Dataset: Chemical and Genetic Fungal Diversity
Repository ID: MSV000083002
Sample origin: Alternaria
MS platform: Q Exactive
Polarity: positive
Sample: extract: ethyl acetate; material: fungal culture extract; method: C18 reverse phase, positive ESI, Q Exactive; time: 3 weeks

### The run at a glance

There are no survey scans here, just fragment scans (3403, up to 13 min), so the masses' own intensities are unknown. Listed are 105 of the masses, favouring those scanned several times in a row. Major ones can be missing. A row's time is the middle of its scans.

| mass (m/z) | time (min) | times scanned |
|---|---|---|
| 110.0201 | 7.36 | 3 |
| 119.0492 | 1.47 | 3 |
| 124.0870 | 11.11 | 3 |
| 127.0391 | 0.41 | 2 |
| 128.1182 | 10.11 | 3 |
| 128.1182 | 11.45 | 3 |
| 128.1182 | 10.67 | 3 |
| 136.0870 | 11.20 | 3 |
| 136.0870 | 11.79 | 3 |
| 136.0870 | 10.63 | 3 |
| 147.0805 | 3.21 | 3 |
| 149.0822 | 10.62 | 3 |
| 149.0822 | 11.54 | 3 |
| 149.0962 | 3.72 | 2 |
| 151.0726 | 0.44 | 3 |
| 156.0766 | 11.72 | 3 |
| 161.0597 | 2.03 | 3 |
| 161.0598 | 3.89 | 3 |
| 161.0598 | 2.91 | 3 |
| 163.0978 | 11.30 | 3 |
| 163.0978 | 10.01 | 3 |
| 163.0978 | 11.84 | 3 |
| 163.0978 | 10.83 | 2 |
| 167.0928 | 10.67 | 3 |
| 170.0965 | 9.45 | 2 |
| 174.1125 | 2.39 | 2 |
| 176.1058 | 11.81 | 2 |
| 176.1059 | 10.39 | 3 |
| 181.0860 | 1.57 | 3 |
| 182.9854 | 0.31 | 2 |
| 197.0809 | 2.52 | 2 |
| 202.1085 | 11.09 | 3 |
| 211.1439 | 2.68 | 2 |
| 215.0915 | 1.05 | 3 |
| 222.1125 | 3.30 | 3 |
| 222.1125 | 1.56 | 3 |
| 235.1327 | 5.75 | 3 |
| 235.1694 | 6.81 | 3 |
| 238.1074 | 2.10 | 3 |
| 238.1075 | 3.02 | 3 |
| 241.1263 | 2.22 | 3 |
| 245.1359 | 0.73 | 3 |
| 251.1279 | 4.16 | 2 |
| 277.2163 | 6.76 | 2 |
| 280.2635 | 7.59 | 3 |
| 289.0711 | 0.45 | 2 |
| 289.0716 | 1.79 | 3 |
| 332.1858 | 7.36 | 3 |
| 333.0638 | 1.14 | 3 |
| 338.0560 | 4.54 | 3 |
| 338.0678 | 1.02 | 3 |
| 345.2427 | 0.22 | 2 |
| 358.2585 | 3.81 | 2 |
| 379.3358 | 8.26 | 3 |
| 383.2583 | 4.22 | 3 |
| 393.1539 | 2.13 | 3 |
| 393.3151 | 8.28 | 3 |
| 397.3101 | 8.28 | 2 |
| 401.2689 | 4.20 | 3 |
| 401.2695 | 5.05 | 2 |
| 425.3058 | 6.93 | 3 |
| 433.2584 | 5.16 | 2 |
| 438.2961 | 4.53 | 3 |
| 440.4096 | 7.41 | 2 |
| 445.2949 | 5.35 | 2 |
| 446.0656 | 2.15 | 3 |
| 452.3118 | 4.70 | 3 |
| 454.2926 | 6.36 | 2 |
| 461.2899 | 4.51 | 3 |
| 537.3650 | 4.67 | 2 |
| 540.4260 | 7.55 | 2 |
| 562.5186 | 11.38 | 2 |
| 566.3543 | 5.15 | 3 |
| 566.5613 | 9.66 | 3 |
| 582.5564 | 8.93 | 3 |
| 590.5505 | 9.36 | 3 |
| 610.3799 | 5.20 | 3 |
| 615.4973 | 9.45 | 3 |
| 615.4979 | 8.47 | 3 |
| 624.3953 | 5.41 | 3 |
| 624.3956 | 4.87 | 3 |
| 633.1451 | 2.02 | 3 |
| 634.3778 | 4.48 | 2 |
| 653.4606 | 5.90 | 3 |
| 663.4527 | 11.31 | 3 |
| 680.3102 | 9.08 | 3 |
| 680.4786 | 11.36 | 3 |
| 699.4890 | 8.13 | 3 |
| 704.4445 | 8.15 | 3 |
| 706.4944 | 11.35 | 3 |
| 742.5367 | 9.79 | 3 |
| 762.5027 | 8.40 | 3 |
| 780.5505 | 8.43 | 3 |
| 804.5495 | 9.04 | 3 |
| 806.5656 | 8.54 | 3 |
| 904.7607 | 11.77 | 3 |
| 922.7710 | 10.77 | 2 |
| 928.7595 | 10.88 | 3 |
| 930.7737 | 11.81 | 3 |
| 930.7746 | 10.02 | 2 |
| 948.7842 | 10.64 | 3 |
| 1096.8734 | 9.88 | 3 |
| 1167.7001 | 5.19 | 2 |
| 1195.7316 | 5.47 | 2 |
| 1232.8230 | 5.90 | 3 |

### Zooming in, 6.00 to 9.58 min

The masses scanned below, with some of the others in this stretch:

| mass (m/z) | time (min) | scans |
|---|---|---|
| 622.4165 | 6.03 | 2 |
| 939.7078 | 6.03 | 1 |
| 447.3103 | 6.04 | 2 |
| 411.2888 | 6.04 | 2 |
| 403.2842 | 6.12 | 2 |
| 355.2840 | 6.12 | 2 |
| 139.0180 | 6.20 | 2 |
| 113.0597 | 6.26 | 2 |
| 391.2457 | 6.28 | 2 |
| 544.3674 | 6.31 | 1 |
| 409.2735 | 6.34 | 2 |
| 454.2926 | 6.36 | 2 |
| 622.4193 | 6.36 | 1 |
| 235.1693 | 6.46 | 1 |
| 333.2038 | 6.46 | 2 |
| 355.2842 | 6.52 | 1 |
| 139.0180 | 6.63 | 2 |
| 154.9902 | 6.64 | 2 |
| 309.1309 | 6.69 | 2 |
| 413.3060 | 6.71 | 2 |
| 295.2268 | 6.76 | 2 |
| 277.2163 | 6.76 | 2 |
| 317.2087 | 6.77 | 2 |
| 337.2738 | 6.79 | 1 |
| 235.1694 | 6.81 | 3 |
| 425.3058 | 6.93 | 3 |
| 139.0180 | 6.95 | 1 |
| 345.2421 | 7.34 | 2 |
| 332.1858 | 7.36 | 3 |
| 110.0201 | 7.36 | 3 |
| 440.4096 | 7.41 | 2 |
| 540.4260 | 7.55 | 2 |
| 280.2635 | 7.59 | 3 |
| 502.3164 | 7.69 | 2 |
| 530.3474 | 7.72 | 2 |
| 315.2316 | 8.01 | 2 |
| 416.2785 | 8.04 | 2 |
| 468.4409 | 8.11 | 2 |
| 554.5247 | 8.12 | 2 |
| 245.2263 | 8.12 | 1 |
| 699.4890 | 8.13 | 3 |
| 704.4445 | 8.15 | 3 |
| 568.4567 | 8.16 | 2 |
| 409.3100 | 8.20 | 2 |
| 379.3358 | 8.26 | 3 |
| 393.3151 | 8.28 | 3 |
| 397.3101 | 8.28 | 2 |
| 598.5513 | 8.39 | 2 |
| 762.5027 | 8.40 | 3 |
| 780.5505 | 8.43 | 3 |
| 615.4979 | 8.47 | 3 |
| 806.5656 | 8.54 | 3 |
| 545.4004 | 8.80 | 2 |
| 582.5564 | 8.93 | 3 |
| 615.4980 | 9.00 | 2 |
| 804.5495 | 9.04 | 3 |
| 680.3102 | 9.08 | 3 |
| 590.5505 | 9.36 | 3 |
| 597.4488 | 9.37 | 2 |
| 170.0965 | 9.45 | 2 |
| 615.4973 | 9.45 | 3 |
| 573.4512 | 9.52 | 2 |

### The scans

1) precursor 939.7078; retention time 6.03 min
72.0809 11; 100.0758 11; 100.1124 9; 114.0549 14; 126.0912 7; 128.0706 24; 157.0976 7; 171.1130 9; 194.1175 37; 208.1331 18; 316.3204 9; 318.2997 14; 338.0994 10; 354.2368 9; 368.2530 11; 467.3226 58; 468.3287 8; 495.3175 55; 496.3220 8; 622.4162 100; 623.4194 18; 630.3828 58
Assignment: Small ions: 171.1130 C8H15N2O2+, 157.0976 C7H13N2O2+, 128.0706 C6H10NO2+, 126.0912 C7H12NO+, 114.0549 C5H8NO2+, 100.1124 C6H14N+, 100.0758 C5H10NO+, 72.0809 C4H10N+. No confident formula. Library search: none.

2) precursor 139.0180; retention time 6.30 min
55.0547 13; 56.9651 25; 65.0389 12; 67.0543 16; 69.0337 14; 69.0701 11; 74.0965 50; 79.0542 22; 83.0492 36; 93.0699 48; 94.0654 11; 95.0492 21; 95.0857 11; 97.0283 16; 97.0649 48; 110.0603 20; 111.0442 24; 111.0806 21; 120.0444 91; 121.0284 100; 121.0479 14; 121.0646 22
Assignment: Probably not a sample metabolite as such: calcium adduct ion, CaC4H7N2O+. A better scan would help confirm this.

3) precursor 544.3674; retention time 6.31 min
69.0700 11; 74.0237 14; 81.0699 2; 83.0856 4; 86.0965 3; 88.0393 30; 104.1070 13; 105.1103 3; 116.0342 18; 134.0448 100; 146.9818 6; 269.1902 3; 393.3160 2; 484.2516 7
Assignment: Small ions: 116.0342 C4H6NO3+, 104.1070 C5H14NO+, 88.0393 C3H6NO2+, 74.0237 C2H4NO2+, 69.0700 C5H9+. Ranked ion formulas (unconfirmed): C29H54NO6S+, score 0.21. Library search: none.

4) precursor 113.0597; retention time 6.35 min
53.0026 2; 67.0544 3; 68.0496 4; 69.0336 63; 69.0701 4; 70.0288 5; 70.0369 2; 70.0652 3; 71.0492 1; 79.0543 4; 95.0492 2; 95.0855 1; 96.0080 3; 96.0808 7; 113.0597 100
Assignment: [M+H-H2O]+ of C6H10O3; best candidate, uncertain: (Hydroxyethyl)methacrylate, C=C(C)C(=O)OCCO.
Peaks: 67.0544 = C5H7+ loss of CH2O2; 69.0336 = C4H5O+ loss of C2H4O; 69.0701 = C5H9+ loss of CO2; 113.0597 = C6H9O2+ precursor
Candidates for C6H10O3 [M+H-H2O]+, with the chance of each: (Hydroxyethyl)methacrylate, C=C(C)C(=O)OCCO: 67%; other: 33%

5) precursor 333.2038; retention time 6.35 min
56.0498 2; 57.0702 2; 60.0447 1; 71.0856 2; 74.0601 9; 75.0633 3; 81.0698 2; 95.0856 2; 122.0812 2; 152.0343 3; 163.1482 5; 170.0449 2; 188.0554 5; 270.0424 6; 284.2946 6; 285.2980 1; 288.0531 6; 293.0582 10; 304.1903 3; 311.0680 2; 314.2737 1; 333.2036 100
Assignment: Ion formula probably C18H30NaO4+. A better scan would help confirm this.

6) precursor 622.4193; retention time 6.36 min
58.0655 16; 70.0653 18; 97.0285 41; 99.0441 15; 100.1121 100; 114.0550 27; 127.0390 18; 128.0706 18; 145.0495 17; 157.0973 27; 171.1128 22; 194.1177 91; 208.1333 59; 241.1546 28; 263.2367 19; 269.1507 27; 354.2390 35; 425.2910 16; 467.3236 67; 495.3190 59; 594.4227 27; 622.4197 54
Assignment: Likely formula C32H55N5O7 ([M+H]+, ion C32H56N5O7+). A better scan would help confirm this.
Peaks: 58.0655 = C3H8N+; 70.0653 = C4H8N+; 97.0285 = C5H5O2+; 99.0441 = C5H7O2+; 100.1121 = C6H14N+; 114.0550 = C5H8NO2+; 127.0390 = C6H7O3+; 128.0706 = C6H10NO2+; 145.0495 = C6H9O4+; 157.0973 = C7H13N2O2+; 171.1128 = C8H15N2O2+; 194.1177 = C11H16NO2+; 208.1333 = C12H18NO2+; 241.1546 = C12H21N2O3+; 263.2367 = C18H31O+; 354.2390 = C18H32N3O4+; 425.2910 = C24H41O6+; 467.3236 = C24H43N4O5+; 594.4227 = C31H56N5O6+ loss of CO; 622.4197 = C32H56N5O7+ precursor
Candidates for C32H55N5O7 [M+H]+, with the chance of each: Homodestcardin, CCC(C)C1NC(=O)C2C(C)CCN2C(=O)C(CC(C)C)OC(=O)CCNC(=O)C(C)N(C)C(=O)C(C(C)CC)N(C)C1=O: 28%; CCC(C)C1C(=O)N(C)C(C)C(=O)NCCC(=O)OC(CC(C)C)C(=O)N2CCCC2C(=O)NC(C)(C(C)CC)C(=O)N1C: 4%; other: 68%

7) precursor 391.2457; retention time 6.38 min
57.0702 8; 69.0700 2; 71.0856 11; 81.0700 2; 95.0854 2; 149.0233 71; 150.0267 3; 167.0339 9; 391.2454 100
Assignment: Likely formula C21H36O5 ([M+Na]+, ion C21H36NaO5+). A better scan would help confirm this.
Peaks: 57.0702 = C4H9+; 71.0856 = C5H11+; 149.0233 = C8H5O3+; 167.0339 = C8H7O4+; 391.2454 = C21H36NaO5+ precursor

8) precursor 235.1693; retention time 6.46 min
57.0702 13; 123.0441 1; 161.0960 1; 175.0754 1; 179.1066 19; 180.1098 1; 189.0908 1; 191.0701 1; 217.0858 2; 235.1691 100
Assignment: Likely 3,5-Ditert-butyl-4-hydroxybenzaldehyde, CC(C)(C)c1cc(C=O)cc(C(C)(C)C)c1O (C15H22O2, [M+H]+).
Peaks: 57.0702 = C4H9+ (*C(C)(C)C); 123.0441 = C7H7O2+; 179.1066 = C11H15O2+ (*c1cc(C=O)cc(C(C)(C)C)c1O); 235.1691 = C15H23O2+ precursor
Candidates for C15H22O2 [M+H]+, with the chance of each: 3,5-Ditert-butyl-4-hydroxybenzaldehyde, CC(C)(C)c1cc(C=O)cc(C(C)(C)C)c1O: 87%; 3,5-Di-tert-butylsalicylaldehyde, CC(C)(C)c1cc(C=O)c(O)c(C(C)(C)C)c1: 6%; other: 7%

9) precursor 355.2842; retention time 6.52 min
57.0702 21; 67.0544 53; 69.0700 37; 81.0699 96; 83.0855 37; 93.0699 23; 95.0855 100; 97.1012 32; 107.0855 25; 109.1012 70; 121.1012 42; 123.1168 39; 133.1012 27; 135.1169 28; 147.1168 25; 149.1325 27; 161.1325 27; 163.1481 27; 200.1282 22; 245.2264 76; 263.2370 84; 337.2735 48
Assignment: Likely formula C21H38O4 ([M+H]+, ion C21H39O4+).
Peaks: 57.0702 = C4H9+; 67.0544 = C5H7+; 69.0700 = C5H9+; 81.0699 = C6H9+; 83.0855 = C6H11+; 93.0699 = C7H9+; 95.0855 = C7H11+; 97.1012 = C7H13+; 107.0855 = C8H11+; 109.1012 = C8H13+; 121.1012 = C9H13+; 123.1168 = C9H15+; 133.1012 = C10H13+; 135.1169 = C10H15+; 147.1168 = C11H15+; 149.1325 = C11H17+; 161.1325 = C12H17+; 163.1481 = C12H19+; 245.2264 = C18H29+; 263.2370 = C18H31O+ loss of C3H8O3; 337.2735 = C21H37O3+ loss of H2O

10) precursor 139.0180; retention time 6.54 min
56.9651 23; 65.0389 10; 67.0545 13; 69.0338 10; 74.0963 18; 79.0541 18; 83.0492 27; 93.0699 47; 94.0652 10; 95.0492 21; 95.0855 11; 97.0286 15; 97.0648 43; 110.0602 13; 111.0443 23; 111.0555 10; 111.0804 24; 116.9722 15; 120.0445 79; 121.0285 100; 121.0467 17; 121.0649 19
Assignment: Probably not a sample metabolite as such: calcium adduct ion, CaC4H7N2O+. A better scan would help confirm this.

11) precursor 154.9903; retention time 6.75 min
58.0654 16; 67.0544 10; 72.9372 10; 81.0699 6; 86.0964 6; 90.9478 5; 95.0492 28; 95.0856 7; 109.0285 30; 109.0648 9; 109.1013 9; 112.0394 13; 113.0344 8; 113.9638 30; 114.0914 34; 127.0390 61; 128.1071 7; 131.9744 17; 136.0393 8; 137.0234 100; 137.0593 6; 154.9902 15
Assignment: Probably not a sample metabolite as such: iron adduct ion, FeC4H7N2O+. A better scan would help confirm this.

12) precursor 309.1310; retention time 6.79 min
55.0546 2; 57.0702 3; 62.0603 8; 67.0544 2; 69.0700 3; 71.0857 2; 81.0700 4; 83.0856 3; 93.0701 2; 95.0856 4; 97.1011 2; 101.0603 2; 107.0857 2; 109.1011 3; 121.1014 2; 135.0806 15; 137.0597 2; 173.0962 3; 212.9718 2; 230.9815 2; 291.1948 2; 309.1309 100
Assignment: Ion formula probably C14H22NaO6+. A better scan would help confirm this.
Peaks: 55.0546 = C4H7+; 57.0702 = C4H9+; 67.0544 = C5H7+; 69.0700 = C5H9+; 71.0857 = C5H11+; 81.0700 = C6H9+; 83.0856 = C6H11+; 93.0701 = C7H9+; 95.0856 = C7H11+; 97.1011 = C7H13+; 101.0603 = C5H9O2+; 107.0857 = C8H11+; 109.1011 = C8H13+; 121.1014 = C9H13+; 135.0806 = C9H11O+; 137.0597 = C8H9O2+; 173.0962 = C12H13O+; 309.1309 = C14H22NaO6+ precursor

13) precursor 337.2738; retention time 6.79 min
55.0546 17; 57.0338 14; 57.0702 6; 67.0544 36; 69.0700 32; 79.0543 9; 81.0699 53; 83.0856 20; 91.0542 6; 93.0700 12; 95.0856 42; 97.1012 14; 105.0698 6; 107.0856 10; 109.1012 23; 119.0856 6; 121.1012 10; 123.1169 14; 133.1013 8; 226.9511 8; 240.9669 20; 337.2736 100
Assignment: Tentatively the lipid MG 18:2 (C21H38O4, [M+H-H2O]+).
Peaks: 55.0546 = C4H7+; 57.0338 = C3H5O+; 57.0702 = C4H9+; 67.0544 = C5H7+; 69.0700 = C5H9+; 79.0543 = C6H7+; 81.0699 = C6H9+; 83.0856 = C6H11+; 91.0542 = C7H7+; 93.0700 = C7H9+; 95.0856 = C7H11+; 97.1012 = C7H13+; 105.0698 = C8H9+; 107.0856 = C8H11+; 109.1012 = C8H13+; 119.0856 = C9H11+; 121.1012 = C9H13+; 123.1169 = C9H15+; 133.1013 = C10H13+; 337.2736 = C21H37O3+ precursor

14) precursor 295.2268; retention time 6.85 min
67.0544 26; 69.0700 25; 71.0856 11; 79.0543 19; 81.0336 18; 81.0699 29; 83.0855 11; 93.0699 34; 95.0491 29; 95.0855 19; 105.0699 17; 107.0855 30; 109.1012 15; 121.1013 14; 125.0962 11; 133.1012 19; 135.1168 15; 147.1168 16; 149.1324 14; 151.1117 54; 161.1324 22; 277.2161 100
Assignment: Tentatively the lipid FA 18:3;O (C18H30O3, [M+H]+).
Peaks: 67.0544 = C5H7+; 69.0700 = C5H9+; 71.0856 = C5H11+; 79.0543 = C6H7+; 81.0336 = C5H5O+; 81.0699 = C6H9+; 83.0855 = C6H11+; 93.0699 = C7H9+; 95.0491 = C6H7O+; 95.0855 = C7H11+; 105.0699 = C8H9+; 107.0855 = C8H11+; 109.1012 = C8H13+; 121.1013 = C9H13+; 125.0962 = C8H13O+; 133.1012 = C10H13+; 135.1168 = C10H15+; 147.1168 = C11H15+; 149.1324 = C11H17+; 151.1117 = C10H15O+; 161.1324 = C12H17+; 277.2161 = C18H29O2+ loss of H2O

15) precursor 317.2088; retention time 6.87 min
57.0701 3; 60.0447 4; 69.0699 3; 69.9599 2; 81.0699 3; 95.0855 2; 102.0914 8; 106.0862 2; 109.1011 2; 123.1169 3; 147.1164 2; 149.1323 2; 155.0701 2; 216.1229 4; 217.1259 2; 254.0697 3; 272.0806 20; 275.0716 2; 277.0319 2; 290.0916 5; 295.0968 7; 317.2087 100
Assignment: Appears at about the same time as scan 14, and the two masses fit one molecule, C18H30O3, as [M+H]+ there and [M+Na]+ here. The ion is then C18H30NaO3+.

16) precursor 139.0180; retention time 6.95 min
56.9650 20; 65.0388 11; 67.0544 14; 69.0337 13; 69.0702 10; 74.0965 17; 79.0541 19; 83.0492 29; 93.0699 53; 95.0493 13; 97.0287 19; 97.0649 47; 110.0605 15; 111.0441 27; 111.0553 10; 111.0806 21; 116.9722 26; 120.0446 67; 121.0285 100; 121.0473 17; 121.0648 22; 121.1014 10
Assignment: Probably not a sample metabolite as such: calcium adduct ion, CaC4H7N2O+. A better scan would help confirm this.

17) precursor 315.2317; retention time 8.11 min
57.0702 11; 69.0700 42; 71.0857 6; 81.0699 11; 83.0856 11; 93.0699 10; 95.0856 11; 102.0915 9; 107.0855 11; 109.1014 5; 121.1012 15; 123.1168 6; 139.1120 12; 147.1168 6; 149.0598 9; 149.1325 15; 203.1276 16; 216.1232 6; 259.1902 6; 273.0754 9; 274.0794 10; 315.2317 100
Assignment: The ion is C21H31O2+.
Peaks: 57.0702 = C4H9+; 69.0700 = C5H9+; 71.0857 = C5H11+; 81.0699 = C6H9+; 83.0856 = C6H11+; 93.0699 = C7H9+; 95.0856 = C7H11+; 107.0855 = C8H11+; 109.1014 = C8H13+; 121.1012 = C9H13+; 123.1168 = C9H15+; 139.1120 = C9H15O+; 147.1168 = C11H15+; 149.0598 = C9H9O2+; 149.1325 = C11H17+; 315.2317 = C21H31O2+ precursor

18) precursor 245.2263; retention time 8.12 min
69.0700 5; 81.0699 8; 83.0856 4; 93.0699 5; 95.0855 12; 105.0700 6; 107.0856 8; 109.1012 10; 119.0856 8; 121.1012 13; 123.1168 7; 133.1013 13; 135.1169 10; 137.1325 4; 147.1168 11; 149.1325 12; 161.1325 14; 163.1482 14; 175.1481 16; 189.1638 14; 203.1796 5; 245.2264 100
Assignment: Level 4: C18H29+.
Peaks: 69.0700 = C5H9+; 81.0699 = C6H9+; 83.0856 = C6H11+; 93.0699 = C7H9+; 95.0855 = C7H11+; 105.0700 = C8H9+; 107.0856 = C8H11+; 109.1012 = C8H13+; 119.0856 = C9H11+; 121.1012 = C9H13+; 123.1168 = C9H15+; 133.1013 = C10H13+; 135.1169 = C10H15+; 137.1325 = C10H17+; 147.1168 = C11H15+ loss of C7H14; 149.1325 = C11H17+ loss of C7H12; 161.1325 = C12H17+ loss of C6H12; 163.1482 = C12H19+ loss of C6H10; 175.1481 = C13H19+ loss of C5H10; 189.1638 = C14H21+ loss of C4H8; 203.1796 = C15H23+ loss of C3H6; 245.2264 = C18H29+ precursor

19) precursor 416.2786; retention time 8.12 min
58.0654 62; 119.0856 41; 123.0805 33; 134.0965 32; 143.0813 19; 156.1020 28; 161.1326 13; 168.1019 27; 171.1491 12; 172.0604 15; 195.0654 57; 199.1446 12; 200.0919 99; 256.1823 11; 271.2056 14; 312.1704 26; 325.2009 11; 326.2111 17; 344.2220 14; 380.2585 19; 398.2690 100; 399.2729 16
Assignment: Likely formula C25H37NO4 ([M+H]+, ion C25H38NO4+).
Peaks: 58.0654 = C3H8N+; 119.0856 = C9H11+; 123.0805 = C8H11O+; 134.0965 = C9H12N+; 156.1020 = C8H14NO2+; 161.1326 = C12H17+; 168.1019 = C9H14NO2+; 172.0604 = C7H10NO4+; 195.0654 = C10H11O4+; 200.0919 = C9H14NO4+; 256.1823 = C18H24O+•; 271.2056 = C19H27O+; 326.2111 = C21H28NO2+ loss of C4H10O2; 344.2220 = C21H30NO3+ loss of C4H8O; 380.2585 = C25H34NO2+ loss of 2 H2O; 398.2690 = C25H36NO3+ loss of H2O
Candidates for C25H37NO4 [M+H]+, with the chance of each: CC1CC(C)C2C(C=CC(C3(C)OC3C)C2C(=O)C2=C(O)C(C(C)C)N(C)C2=O)C1: 11%; other: 89%

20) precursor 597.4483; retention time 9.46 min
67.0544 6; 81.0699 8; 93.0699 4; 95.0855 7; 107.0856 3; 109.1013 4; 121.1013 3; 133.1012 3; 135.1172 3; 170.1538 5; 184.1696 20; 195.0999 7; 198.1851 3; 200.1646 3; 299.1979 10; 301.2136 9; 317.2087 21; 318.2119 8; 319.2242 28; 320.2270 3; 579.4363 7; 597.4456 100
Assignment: Likely formula C36H62O5 ([M+Na]+, ion C36H62NaO5+).
Peaks: 67.0544 = C5H7+; 81.0699 = C6H9+; 93.0699 = C7H9+; 95.0855 = C7H11+; 107.0856 = C8H11+; 109.1013 = C8H13+; 121.1013 = C9H13+; 133.1012 = C10H13+; 135.1172 = C10H15+; 195.0999 = C9H16NaO3+; 299.1979 = C18H28NaO2+; 301.2136 = C18H30NaO2+; 317.2087 = C18H30NaO3+; 319.2242 = C18H32NaO3+; 579.4363 = C36H60NaO4+ loss of H2O; 597.4456 = C36H62NaO5+ precursor

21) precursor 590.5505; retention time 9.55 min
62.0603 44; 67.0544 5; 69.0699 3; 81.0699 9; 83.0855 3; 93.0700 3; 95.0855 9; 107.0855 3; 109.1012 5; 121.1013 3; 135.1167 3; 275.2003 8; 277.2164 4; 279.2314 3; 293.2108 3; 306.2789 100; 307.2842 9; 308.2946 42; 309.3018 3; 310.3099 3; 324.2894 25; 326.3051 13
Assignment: Likely formula C38H71NO3 ([M+H]+, ion C38H72NO3+).
Peaks: 62.0603 = C2H8NO+; 67.0544 = C5H7+; 81.0699 = C6H9+; 95.0855 = C7H11+; 109.1012 = C8H13+; 275.2003 = C18H27O2+; 306.2789 = C20H36NO+; 308.2946 = C20H38NO+; 324.2894 = C20H38NO2+; 326.3051 = C20H40NO2+

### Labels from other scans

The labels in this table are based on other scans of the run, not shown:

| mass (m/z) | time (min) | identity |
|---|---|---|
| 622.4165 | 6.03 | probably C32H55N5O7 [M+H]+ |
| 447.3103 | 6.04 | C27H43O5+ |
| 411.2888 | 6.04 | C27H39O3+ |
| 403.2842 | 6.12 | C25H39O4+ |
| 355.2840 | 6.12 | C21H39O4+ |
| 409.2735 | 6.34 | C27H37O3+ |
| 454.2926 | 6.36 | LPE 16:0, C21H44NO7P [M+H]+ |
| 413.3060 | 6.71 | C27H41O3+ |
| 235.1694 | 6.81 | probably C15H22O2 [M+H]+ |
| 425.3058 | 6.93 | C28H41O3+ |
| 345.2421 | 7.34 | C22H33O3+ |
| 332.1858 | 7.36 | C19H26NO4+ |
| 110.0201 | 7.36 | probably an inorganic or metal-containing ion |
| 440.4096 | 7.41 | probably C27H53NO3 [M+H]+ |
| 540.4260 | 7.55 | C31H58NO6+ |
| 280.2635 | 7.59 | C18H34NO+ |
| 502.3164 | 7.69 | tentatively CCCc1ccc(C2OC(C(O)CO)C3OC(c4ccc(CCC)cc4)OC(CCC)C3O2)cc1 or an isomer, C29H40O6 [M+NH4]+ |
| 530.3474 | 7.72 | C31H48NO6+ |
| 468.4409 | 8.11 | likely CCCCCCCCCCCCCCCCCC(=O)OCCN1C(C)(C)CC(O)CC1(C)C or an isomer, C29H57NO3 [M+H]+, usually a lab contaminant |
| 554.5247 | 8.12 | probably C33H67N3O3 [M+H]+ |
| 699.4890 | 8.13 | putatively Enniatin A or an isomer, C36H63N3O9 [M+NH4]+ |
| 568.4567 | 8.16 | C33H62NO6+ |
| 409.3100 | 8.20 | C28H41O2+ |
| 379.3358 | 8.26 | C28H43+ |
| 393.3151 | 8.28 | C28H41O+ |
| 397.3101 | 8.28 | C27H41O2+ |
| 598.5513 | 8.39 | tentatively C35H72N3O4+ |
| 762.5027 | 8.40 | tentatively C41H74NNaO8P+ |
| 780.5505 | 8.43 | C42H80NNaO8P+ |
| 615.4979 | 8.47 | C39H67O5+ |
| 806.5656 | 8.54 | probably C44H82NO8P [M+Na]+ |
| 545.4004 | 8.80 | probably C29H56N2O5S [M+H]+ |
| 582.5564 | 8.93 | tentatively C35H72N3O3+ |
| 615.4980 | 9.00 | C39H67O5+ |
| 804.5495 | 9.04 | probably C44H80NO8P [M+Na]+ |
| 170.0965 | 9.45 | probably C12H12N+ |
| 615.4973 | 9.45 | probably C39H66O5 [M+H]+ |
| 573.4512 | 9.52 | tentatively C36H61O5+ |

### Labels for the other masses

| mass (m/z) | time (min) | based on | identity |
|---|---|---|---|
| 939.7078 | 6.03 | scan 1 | not assigned |
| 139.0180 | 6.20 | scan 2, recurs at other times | probably a calcium adduct ion (perhaps background, or a peak's tail) |
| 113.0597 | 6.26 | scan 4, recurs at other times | tentatively (Hydroxyethyl)methacrylate, C6H10O3 [M+H-H2O]+, usually a lab contaminant (perhaps background, or a peak's tail) |
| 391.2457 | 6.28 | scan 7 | probably C21H36O5 [M+Na]+ |
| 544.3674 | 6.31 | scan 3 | not assigned |
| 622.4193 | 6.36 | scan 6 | probably C32H55N5O7 [M+H]+ |
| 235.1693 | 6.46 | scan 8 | likely 3,5-Ditert-butyl-4-hydroxybenzaldehyde, C15H22O2 [M+H]+, usually a lab contaminant |
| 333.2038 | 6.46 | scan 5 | tentatively C18H30NaO4+ |
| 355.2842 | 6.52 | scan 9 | probably C21H38O4 [M+H]+ |
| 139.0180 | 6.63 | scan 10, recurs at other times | probably a calcium adduct ion (perhaps background, or a peak's tail) |
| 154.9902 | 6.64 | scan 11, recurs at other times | probably an iron adduct ion (perhaps background, or a peak's tail) |
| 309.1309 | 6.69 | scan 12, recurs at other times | tentatively C14H22NaO6+ (perhaps background, or a peak's tail) |
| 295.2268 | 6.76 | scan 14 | tentatively FA 18:3;O, C18H30O3 [M+H]+ |
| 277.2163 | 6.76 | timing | probably [M+H-H2O]+ of the molecule that gives 295.2268 (tentatively FA 18:3;O) |
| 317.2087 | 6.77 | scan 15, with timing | probably [M+Na]+ of the molecule that gives 295.2268 (tentatively FA 18:3;O) |
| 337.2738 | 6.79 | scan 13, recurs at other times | tentatively MG 18:2, C21H38O4 [M+H-H2O]+ (perhaps background, or a peak's tail) |
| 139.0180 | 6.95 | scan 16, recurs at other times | probably a calcium adduct ion (perhaps background, or a peak's tail) |
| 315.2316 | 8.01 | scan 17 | C21H31O2+ |
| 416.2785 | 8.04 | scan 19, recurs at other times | probably C25H37NO4 [M+H]+ (perhaps background, or a peak's tail) |
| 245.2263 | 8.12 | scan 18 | C18H29+ |
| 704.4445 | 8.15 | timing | probably [M+Na]+ of the molecule that gives 699.4890 (putatively Enniatin A or an isomer) |
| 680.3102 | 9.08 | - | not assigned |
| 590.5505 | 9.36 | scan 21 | probably C38H71NO3 [M+H]+ |
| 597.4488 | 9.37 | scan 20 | probably C36H62O5 [M+Na]+ |

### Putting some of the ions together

- At 6.76 min, 3 masses probably come from one molecule, tentatively FA 18:3;O (C18H30O3): 295.2268 [M+H]+, 317.2087 [M+Na]+ and 277.2163 [M+H-H2O]+.
- At 8.13 min, 2 masses probably come from one molecule, putatively Enniatin A or an isomer (C36H63N3O9): 699.4890 [M+NH4]+ and 704.4445 [M+Na]+.